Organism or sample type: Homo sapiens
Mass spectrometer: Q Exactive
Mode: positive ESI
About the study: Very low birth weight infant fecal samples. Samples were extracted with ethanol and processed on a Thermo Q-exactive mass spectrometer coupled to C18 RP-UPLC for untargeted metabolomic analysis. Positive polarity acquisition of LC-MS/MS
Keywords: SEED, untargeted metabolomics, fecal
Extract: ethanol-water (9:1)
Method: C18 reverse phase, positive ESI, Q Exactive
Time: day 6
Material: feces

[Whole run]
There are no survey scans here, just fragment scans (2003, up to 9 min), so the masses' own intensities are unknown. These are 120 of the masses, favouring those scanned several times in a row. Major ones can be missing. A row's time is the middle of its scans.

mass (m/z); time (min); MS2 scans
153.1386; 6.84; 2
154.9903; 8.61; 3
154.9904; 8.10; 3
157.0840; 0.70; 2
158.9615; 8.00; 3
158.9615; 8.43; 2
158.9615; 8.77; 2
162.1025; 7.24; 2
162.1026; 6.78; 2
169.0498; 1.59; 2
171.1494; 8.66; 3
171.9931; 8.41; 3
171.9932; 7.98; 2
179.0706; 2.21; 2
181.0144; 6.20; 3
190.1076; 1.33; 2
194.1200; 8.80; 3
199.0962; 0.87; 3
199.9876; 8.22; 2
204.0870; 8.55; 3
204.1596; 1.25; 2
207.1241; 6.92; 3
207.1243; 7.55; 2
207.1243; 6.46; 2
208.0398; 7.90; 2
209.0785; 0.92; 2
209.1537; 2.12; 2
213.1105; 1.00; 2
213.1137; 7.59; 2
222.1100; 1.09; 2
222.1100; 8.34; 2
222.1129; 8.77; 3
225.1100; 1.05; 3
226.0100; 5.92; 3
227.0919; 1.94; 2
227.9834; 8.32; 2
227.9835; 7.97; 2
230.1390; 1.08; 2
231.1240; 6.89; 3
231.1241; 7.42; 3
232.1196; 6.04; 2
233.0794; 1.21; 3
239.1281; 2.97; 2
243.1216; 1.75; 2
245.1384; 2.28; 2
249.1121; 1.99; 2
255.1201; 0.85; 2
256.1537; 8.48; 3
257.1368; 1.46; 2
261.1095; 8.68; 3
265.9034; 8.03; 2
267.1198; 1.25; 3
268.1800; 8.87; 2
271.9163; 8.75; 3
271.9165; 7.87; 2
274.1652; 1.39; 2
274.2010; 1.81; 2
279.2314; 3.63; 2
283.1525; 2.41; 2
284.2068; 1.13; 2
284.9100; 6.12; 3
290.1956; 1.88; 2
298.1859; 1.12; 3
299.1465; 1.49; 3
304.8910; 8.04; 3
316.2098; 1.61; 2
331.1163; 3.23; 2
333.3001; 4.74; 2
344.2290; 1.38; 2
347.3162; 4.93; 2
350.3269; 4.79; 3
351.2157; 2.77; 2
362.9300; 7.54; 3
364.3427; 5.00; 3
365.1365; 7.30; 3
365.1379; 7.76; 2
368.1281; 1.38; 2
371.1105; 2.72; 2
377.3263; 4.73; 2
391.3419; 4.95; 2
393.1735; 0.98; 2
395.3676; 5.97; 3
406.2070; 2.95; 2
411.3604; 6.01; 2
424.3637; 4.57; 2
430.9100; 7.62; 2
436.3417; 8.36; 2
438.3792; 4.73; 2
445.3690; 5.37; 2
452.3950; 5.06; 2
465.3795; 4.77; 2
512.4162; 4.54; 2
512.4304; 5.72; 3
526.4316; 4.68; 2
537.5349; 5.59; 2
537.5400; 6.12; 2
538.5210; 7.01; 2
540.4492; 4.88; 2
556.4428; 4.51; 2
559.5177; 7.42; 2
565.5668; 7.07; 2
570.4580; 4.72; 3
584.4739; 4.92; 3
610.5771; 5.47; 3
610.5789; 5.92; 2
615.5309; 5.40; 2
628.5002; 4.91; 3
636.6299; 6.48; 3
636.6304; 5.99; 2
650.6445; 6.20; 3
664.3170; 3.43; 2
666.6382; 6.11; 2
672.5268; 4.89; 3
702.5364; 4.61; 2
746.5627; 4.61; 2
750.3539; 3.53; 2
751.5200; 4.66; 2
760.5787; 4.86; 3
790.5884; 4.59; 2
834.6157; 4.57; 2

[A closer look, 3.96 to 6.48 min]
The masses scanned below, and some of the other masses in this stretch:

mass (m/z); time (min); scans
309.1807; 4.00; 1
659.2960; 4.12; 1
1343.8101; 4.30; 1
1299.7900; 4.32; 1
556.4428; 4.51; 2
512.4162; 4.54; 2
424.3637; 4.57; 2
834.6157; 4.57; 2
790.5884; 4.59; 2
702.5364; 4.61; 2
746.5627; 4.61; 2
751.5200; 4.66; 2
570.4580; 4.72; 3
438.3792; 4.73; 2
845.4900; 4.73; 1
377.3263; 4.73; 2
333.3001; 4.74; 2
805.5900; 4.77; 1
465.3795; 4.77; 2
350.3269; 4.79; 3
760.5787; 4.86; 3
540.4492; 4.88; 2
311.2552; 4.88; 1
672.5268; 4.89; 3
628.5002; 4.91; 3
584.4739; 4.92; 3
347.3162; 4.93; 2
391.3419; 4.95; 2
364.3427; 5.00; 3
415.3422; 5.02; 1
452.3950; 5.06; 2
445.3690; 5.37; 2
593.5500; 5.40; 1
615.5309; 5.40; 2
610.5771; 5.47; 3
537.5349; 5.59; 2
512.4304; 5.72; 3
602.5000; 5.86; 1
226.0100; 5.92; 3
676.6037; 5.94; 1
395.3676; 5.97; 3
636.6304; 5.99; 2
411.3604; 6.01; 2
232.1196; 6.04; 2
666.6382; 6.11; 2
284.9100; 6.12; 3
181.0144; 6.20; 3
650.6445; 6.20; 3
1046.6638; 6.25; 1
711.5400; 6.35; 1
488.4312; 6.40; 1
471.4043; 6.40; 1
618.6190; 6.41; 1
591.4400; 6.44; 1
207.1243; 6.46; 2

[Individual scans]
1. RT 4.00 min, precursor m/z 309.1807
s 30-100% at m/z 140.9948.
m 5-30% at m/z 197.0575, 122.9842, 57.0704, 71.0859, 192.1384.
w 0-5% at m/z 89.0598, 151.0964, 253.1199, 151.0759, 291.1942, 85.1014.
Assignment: Likely formula C14H29O5P ([M+H]+, ion C14H30O5P+). Estimated probability 0.94. Class: Organic phosphonic acids and derivatives.
Peak assignments:
  57.0704 C4H9+
  71.0859 C5H11+
  89.0598 C4H9O2+
  122.9842 C2H4O4P+ loss of C12H26O
  140.9948 C2H6O5P+ loss of C12H24
  197.0575 C6H14O5P+ loss of C8H16

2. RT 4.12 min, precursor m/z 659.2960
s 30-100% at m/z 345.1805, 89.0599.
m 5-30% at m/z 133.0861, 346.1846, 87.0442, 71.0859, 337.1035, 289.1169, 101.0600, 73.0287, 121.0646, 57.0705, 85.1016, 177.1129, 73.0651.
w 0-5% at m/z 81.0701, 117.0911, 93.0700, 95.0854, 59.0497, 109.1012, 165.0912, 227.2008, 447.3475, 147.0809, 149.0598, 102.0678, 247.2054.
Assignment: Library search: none. Formula: undetermined. Small ions: 133.0861 C6H13O3+, 101.0600 C5H9O2+, 89.0599 C4H9O2+, 87.0442 C4H7O2+, 85.1016 C6H13+, 73.0651 C4H9O+, 73.0287 C3H5O2+, 71.0859 C5H11+, 57.0705 C4H9+. Possible markers: 133.0861 (polyethylene glycol unit), 89.0599 (polyethylene glycol unit).

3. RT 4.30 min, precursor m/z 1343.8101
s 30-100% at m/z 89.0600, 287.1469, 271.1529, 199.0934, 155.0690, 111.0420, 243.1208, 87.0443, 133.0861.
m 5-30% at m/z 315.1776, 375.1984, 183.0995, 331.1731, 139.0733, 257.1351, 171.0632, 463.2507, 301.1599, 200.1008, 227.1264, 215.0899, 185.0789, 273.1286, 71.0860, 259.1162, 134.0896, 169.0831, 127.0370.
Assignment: Likely formula C34H60O12 ([2M+Na]+, ion C68H120NaO24+). Another ion of the same compound would help confirm this. Estimated probability 0.84.
Peak assignments:
  71.0860 C5H11+
  87.0443 C4H7O2+
  89.0600 C4H9O2+
  111.0420 C4H8NaO2+
  127.0370 C4H8NaO3+
  133.0861 C6H13O3+
  139.0733 C6H12NaO2+
  155.0690 C6H12NaO3+
  169.0831 C7H14NaO3+
  171.0632 C6H12NaO4+
  183.0995 C8H16NaO3+
  185.0789 C7H14NaO4+
  199.0934 C8H16NaO4+
  215.0899 C8H16NaO5+
  227.1264 C10H20NaO4+
  243.1208 C10H20NaO5+
  257.1351 C11H22NaO5+
  259.1162 C10H20NaO6+
  273.1286 C20H17O+
  287.1469 C12H24NaO6+
  301.1599 C22H21O+
  315.1776 C14H28NaO6+
  331.1731 C14H28NaO7+
  375.1984 C16H32NaO8+

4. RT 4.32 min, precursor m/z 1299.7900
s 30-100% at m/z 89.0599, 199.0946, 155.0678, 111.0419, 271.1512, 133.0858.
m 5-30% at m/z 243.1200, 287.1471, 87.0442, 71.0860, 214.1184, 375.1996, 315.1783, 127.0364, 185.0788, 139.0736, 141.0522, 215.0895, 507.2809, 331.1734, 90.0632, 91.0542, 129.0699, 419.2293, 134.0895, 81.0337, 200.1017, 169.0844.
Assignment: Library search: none. Formula: undetermined. Small ions: 129.0699 C10H9+, 91.0542 C7H7+, 89.0599 C4H9O2+, 87.0442 C4H7O2+, 81.0337 C5H5O+, 71.0860 C5H11+. Possible markers: 89.0599 (polyethylene glycol unit).

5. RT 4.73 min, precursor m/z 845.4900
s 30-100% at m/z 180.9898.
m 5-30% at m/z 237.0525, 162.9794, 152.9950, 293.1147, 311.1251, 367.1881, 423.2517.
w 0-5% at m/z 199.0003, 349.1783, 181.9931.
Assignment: Best ion formula, uncertain: C40H79O14P2+. Estimated probability 0.66.
Peak assignments:
  152.9950 C3H6O5P+
  162.9794 C4H4O5P+
  180.9898 C4H6O6P+
  199.0003 C4H8O7P+
  237.0525 C8H14O6P+
  293.1147 C12H22O6P+
  311.1251 C12H24O7P+
  367.1881 C16H32O7P+

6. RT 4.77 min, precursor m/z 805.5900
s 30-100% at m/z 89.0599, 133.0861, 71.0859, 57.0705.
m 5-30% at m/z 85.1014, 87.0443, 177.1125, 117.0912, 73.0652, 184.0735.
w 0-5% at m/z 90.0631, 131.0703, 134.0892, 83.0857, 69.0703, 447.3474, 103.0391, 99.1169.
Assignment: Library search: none. Formula: undetermined. Small ions: 133.0861 C6H13O3+, 117.0912 C6H13O2+, 89.0599 C4H9O2+, 87.0443 C4H7O2+, 85.1014 C6H13+, 73.0652 C4H9O+, 71.0859 C5H11+, 57.0705 C4H9+. Possible markers: 133.0861 (polyethylene glycol unit), 89.0599 (polyethylene glycol unit).

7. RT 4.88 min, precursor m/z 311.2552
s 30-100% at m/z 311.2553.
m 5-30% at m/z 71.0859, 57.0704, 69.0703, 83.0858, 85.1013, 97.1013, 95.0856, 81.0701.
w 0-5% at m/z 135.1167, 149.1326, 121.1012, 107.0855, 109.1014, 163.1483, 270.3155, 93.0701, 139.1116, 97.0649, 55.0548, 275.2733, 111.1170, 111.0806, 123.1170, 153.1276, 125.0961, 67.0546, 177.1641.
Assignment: Likely formula C17H36O3 ([M+Na]+, ion C17H36NaO3+). Another ion of the same compound would help confirm this. Estimated probability 0.91.
Peak assignments:
  55.0548 C4H7+
  57.0704 C4H9+
  67.0546 C5H7+
  69.0703 C5H9+
  71.0859 C5H11+
  81.0701 C6H9+
  83.0858 C6H11+
  85.1013 C6H13+
  93.0701 C7H9+
  95.0856 C7H11+
  97.0649 C6H9O+
  97.1013 C7H13+
  107.0855 C8H11+
  109.1014 C8H13+
  111.0806 C7H11O+
  111.1170 C8H15+
  121.1012 C9H13+
  123.1170 C9H15+
  125.0961 C8H13O+
  135.1167 C10H15+
  139.1116 C9H15O+
  149.1326 C11H17+
  153.1276 C10H17O+
  163.1483 C12H19+
  311.2553 C17H36NaO3+ (precursor)

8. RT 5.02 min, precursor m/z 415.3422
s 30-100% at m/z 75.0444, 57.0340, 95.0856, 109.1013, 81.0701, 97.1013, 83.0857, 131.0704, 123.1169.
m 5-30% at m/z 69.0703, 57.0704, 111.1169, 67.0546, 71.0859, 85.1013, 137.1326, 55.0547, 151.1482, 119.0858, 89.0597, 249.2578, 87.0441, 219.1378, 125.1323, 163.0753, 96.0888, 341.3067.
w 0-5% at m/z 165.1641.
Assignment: Ion formula C24H47O5+; adduct and structure open. Estimated probability 0.99. Class: Glycerolipids.
Peak assignments:
  55.0547 C4H7+
  57.0340 C3H5O+
  57.0704 C4H9+
  67.0546 C5H7+
  69.0703 C5H9+
  71.0859 C5H11+
  75.0444 C3H7O2+
  81.0701 C6H9+
  83.0857 C6H11+
  85.1013 C6H13+
  87.0441 C4H7O2+
  95.0856 C7H11+
  97.1013 C7H13+
  109.1013 C8H13+
  111.1169 C8H15+
  119.0858 C9H11+
  123.1169 C9H15+
  125.1323 C9H17+
  131.0704 C6H11O3+
  137.1326 C10H17+
  151.1482 C11H19+
  163.0753 C10H11O2+
  165.1641 C12H21+
  219.1378 C14H19O2+
  249.2578 C18H33+ loss of C6H14O5
  341.3067 C21H41O3+ loss of C3H6O2

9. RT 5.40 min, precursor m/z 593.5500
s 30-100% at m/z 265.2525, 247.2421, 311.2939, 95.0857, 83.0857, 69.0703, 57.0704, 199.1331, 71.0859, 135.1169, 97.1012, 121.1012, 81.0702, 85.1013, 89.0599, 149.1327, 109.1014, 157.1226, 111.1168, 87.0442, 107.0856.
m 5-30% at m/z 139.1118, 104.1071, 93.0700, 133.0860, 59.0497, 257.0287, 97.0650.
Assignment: Best ion formula, uncertain: C38H73O4+. Estimated probability 0.83.
Peak assignments:
  57.0704 C4H9+
  59.0497 C3H7O+
  69.0703 C5H9+
  71.0859 C5H11+
  81.0702 C6H9+
  83.0857 C6H11+
  85.1013 C6H13+
  87.0442 C4H7O2+
  93.0700 C7H9+
  95.0857 C7H11+
  97.0650 C6H9O+
  97.1012 C7H13+
  107.0856 C8H11+
  109.1014 C8H13+
  111.1168 C8H15+
  121.1012 C9H13+
  135.1169 C10H15+
  139.1118 C9H15O+
  149.1327 C11H17+
  157.1226 C9H17O2+
  199.1331 C11H19O3+
  247.2421 C18H31+
  265.2525 C18H33O+
  311.2939 C20H39O2+

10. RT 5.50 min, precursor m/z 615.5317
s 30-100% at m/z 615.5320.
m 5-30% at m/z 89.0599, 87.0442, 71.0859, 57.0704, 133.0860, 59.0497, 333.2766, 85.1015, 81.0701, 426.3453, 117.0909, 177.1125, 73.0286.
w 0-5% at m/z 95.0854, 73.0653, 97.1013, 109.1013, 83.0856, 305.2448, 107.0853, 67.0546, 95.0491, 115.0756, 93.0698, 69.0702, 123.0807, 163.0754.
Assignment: Tentatively 11-[(Z)-octadec-9-enoyl]oxyicosanoic acid, CCCCCCCCC=CCCCCCCCC(=O)OC(CCCCCCCCC)CCCCCCCCCC(=O)O or a related isomer (C38H72O4, [M+Na]+). Estimated probability 0.51.
Peak assignments:
  57.0704 C4H9+
  59.0497 C3H7O+
  67.0546 C5H7+
  69.0702 C5H9+
  71.0859 C5H11+
  73.0286 C3H5O2+
  73.0653 C4H9O+
  81.0701 C6H9+
  83.0856 C6H11+
  85.1015 C6H13+
  87.0442 C4H7O2+
  93.0698 C7H9+
  95.0491 C6H7O+
  95.0854 C7H11+
  97.1013 C7H13+
  107.0853 C8H11+
  109.1013 C8H13+
  115.0756 C6H11O2+
  117.0909 C6H13O2+
  123.0807 C8H11O+
  163.0754 C10H11O2+
  305.2448 C18H34NaO2+
  333.2766 C20H38NaO2+
  615.5320 C38H72NaO4+ (precursor)

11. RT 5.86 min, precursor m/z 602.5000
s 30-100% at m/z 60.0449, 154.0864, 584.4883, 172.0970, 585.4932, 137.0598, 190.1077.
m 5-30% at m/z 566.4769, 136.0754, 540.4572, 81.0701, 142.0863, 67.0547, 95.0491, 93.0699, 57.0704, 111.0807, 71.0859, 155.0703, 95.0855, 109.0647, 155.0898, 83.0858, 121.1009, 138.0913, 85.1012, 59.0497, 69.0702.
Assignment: Best ion formula, uncertain: C34H68NO7+. Estimated probability 0.60.
Peak assignments:
  57.0704 C4H9+
  59.0497 C3H7O+
  60.0449 C2H6NO+
  67.0547 C5H7+
  69.0702 C5H9+
  71.0859 C5H11+
  81.0701 C6H9+
  83.0858 C6H11+
  85.1012 C6H13+
  93.0699 C7H9+
  95.0491 C6H7O+
  95.0855 C7H11+
  109.0647 C7H9O+
  111.0807 C7H11O+
  121.1009 C9H13+
  136.0754 C8H10NO+
  137.0598 C8H9O2+
  138.0913 C8H12NO+
  142.0863 C7H12NO2+
  154.0864 C8H12NO2+
  155.0703 C8H11O3+
  172.0970 C8H14NO3+
  190.1077 C8H16NO4+
  566.4769 C34H64NO5+ loss of 2 H2O
  584.4883 C34H66NO6+ loss of H2O

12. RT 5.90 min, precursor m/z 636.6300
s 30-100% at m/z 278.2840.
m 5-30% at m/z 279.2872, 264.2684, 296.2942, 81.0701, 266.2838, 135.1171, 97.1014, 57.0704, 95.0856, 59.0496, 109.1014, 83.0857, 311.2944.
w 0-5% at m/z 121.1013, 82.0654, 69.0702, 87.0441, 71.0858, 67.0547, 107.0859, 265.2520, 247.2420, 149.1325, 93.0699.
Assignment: Likely formula C41H81NO3 ([M+H]+, ion C41H82NO3+). Estimated probability 0.94.
Peak assignments:
  57.0704 C4H9+
  59.0496 C3H7O+
  69.0702 C5H9+
  71.0858 C5H11+
  81.0701 C6H9+
  82.0654 C5H8N+
  83.0857 C6H11+
  87.0441 C4H7O2+
  95.0856 C7H11+
  97.1014 C7H13+
  109.1014 C8H13+
  121.1013 C9H13+
  135.1171 C10H15+
  264.2684 C18H34N+
  266.2838 C18H36N+
  278.2840 C19H36N+
  296.2942 C19H38NO+
  311.2944 C20H39O2+

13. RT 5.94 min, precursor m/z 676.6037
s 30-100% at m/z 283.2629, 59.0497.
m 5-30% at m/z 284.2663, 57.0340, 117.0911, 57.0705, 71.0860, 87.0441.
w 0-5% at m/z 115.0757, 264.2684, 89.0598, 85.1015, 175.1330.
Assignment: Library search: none. Formula candidates: C46H78NO2+ 0.80. The first would be C46H74O2 as [M+NH4]+. Under C46H78NO2+: fragment formulas: 283.2629 C18H35O2+, 264.2684 C18H34N+, 117.0911 C6H13O2+, 115.0757 C6H11O2+, 87.0441 C4H7O2+, 71.0860 C5H11+, 59.0497 C3H7O+, 57.0705 C4H9+, 57.0340 C3H5O+.

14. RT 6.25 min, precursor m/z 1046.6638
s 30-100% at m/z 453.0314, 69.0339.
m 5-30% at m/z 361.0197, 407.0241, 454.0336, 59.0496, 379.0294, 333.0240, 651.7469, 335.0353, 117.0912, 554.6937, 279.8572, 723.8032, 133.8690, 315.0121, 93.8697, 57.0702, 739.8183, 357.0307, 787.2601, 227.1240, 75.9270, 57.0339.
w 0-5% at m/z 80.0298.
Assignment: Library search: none. Formula: undetermined. Small ions: 117.0912 C6H13O2+, 69.0339 C4H5O+, 59.0496 C3H7O+, 57.0702 C4H9+, 57.0339 C3H5O+.

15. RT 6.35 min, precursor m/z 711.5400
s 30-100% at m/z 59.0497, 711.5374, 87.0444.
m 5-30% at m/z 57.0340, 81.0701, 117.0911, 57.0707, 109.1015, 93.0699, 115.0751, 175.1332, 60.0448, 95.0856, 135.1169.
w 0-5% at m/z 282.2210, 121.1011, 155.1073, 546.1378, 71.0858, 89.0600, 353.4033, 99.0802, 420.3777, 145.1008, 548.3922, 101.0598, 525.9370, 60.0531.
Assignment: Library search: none. Formula: undetermined. Small ions: 135.1169 C10H15+, 117.0911 C6H13O2+, 109.1015 C8H13+, 95.0856 C7H11+, 93.0699 C7H9+, 87.0444 C4H7O2+, 81.0701 C6H9+, 60.0448 C2H6NO+, 59.0497 C3H7O+, 57.0707 C4H9+, 57.0340 C3H5O+.

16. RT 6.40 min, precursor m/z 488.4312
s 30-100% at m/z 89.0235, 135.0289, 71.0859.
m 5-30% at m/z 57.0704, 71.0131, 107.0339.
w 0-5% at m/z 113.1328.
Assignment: Likely formula C28H54O5 ([M+NH4]+, ion C28H58NO5+). Estimated probability 0.97.
Peak assignments:
  57.0704 C4H9+
  71.0131 C3H3O2+
  71.0859 C5H11+
  89.0235 C3H5O3+
  107.0339 C3H7O4+
  135.0289 C4H7O5+

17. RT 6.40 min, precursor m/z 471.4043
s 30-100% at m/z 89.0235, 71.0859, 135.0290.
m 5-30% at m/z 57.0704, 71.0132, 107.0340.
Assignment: Comes out with scan 16, and together they fit one molecule, C28H54O5, as [M+NH4]+ there and [M+H]+ here. That would make the ion C28H55O5+.
Peak assignments:
  57.0704 C4H9+
  71.0132 C3H3O2+
  71.0859 C5H11+
  89.0235 C3H5O3+
  107.0340 C3H7O4+
  135.0290 C4H7O5+

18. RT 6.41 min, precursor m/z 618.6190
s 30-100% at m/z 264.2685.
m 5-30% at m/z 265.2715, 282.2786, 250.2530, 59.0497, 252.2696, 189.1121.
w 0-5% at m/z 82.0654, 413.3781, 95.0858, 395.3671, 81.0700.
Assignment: ceramide; Cer 18:1;O2/23:0; C41H81NO3; [M+H-H2O]+. Double-bond positions are not determined.
Peak assignments:
  59.0497 C3H7O+
  82.0654 C5H8N+
  95.0858 C7H11+
  250.2530 C17H32N+
  252.2696 C17H34N+
  264.2685 C18H34N+
  282.2786 C18H36NO+

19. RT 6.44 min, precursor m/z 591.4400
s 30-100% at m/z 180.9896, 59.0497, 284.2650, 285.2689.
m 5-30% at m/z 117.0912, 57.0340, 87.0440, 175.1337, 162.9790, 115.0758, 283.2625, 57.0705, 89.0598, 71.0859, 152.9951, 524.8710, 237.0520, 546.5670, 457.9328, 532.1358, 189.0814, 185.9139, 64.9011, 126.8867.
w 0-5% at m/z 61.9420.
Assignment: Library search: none. Formula: undetermined. Small ions: 117.0912 C6H13O2+, 115.0758 C6H11O2+, 89.0598 C4H9O2+, 87.0440 C4H7O2+, 71.0859 C5H11+, 59.0497 C3H7O+, 57.0705 C4H9+, 57.0340 C3H5O+.

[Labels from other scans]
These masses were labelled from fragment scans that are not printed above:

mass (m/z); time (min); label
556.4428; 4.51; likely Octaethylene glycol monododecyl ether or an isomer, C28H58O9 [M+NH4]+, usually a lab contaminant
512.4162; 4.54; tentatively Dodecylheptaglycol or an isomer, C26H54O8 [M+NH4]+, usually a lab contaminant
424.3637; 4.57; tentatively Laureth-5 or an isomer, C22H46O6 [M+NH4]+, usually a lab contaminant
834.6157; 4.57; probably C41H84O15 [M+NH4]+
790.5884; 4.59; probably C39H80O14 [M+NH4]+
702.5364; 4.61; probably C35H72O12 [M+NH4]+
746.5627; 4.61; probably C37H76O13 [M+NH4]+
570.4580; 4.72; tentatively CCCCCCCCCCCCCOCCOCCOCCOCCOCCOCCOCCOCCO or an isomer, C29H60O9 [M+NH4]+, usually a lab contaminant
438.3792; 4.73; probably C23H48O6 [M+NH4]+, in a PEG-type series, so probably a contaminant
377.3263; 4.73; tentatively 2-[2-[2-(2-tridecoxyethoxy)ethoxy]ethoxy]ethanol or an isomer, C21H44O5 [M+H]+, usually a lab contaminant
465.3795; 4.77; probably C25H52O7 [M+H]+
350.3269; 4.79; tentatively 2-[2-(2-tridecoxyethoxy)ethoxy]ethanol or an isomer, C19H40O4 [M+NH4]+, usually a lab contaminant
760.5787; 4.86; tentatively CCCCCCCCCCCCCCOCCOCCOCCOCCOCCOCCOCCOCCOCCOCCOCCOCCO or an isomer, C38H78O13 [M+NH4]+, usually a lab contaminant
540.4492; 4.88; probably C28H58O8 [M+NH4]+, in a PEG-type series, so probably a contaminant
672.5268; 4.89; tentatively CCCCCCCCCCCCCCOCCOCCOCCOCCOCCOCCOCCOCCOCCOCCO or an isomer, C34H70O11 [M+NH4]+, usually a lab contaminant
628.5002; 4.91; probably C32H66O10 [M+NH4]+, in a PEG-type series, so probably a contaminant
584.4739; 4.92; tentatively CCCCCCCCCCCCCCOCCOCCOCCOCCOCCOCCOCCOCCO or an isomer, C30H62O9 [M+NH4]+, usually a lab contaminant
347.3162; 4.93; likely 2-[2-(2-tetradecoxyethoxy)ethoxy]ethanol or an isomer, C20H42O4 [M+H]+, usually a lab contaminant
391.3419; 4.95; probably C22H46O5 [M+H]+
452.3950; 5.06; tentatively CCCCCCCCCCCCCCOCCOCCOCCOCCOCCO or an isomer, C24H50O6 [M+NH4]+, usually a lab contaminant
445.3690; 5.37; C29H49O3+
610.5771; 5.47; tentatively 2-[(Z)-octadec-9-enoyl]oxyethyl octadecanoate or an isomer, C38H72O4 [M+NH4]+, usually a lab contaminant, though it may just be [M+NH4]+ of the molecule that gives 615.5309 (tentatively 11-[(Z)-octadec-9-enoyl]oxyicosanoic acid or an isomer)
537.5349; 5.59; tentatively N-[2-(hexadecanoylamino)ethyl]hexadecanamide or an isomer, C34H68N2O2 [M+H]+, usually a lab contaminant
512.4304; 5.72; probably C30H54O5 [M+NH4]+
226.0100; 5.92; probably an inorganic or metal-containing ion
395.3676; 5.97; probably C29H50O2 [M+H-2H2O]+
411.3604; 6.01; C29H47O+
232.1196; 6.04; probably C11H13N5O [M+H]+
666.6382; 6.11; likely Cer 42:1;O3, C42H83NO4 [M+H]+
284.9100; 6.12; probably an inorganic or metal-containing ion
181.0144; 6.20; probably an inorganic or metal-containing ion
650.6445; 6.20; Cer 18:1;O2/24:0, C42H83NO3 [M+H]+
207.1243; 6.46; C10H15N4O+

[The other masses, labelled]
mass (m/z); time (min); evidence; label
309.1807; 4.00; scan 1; probably C14H29O5P [M+H]+
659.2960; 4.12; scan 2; unknown
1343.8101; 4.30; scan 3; probably C34H60O12 [2M+Na]+
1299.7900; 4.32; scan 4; unknown
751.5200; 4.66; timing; probably [M+Na]+ of the molecule that gives 746.5627 (C37H76O13)
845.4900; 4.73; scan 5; tentatively C40H79O14P2+
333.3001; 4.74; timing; probably [M+H]+ of the molecule that gives 350.3269 (tentatively 2-[2-(2-tridecoxyethoxy)ethoxy]ethanol or an isomer), usually a lab contaminant
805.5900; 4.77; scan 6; unknown
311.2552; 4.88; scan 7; probably C17H36O3 [M+Na]+
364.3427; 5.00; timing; probably [M+NH4]+ of the molecule that gives 347.3162 (likely 2-[2-(2-tetradecoxyethoxy)ethoxy]ethanol or an isomer), usually a lab contaminant
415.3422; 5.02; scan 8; C24H47O5+
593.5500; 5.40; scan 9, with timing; probably [M+H]+ of the molecule that gives 615.5309 (tentatively 11-[(Z)-octadec-9-enoyl]oxyicosanoic acid or an isomer)
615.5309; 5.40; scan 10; tentatively 11-[(Z)-octadec-9-enoyl]oxyicosanoic acid or an isomer, C38H72O4 [M+Na]+
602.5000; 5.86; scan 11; tentatively C34H68NO7+
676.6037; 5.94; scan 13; unknown
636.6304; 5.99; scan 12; probably C41H81NO3 [M+H]+
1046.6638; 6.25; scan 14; unknown
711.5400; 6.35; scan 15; unknown
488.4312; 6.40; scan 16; probably C28H54O5 [M+NH4]+
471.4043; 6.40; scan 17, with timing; probably [M+H]+ of the molecule that gives 488.4312 (C28H54O5)
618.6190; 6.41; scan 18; Cer 18:1;O2/23:0, C41H81NO3 [M+H-H2O]+
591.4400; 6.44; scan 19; unknown

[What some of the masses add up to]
- At 4.61 min, 2 masses probably come from one molecule, C37H76O13: 746.5627 [M+NH4]+ and 751.5200 [M+Na]+.
- At 4.79 min, 2 masses probably come from one molecule, tentatively 2-[2-(2-tridecoxyethoxy)ethoxy]ethanol or an isomer (C19H40O4), usually a lab contaminant: 350.3269 [M+NH4]+ and 333.3001 [M+H]+.
- At 4.93 min, 2 masses probably come from one molecule, likely 2-[2-(2-tetradecoxyethoxy)ethoxy]ethanol or an isomer (C20H42O4), usually a lab contaminant: 347.3162 [M+H]+ and 364.3427 [M+NH4]+.
- At 5.40 min, 2 masses probably come from one molecule, tentatively 11-[(Z)-octadec-9-enoyl]oxyicosanoic acid or an isomer (C38H72O4): 615.5309 [M+Na]+ and 593.5500 [M+H]+.
- At 6.40 min, 2 masses probably come from one molecule, C28H54O5: 488.4312 [M+NH4]+ and 471.4043 [M+H]+.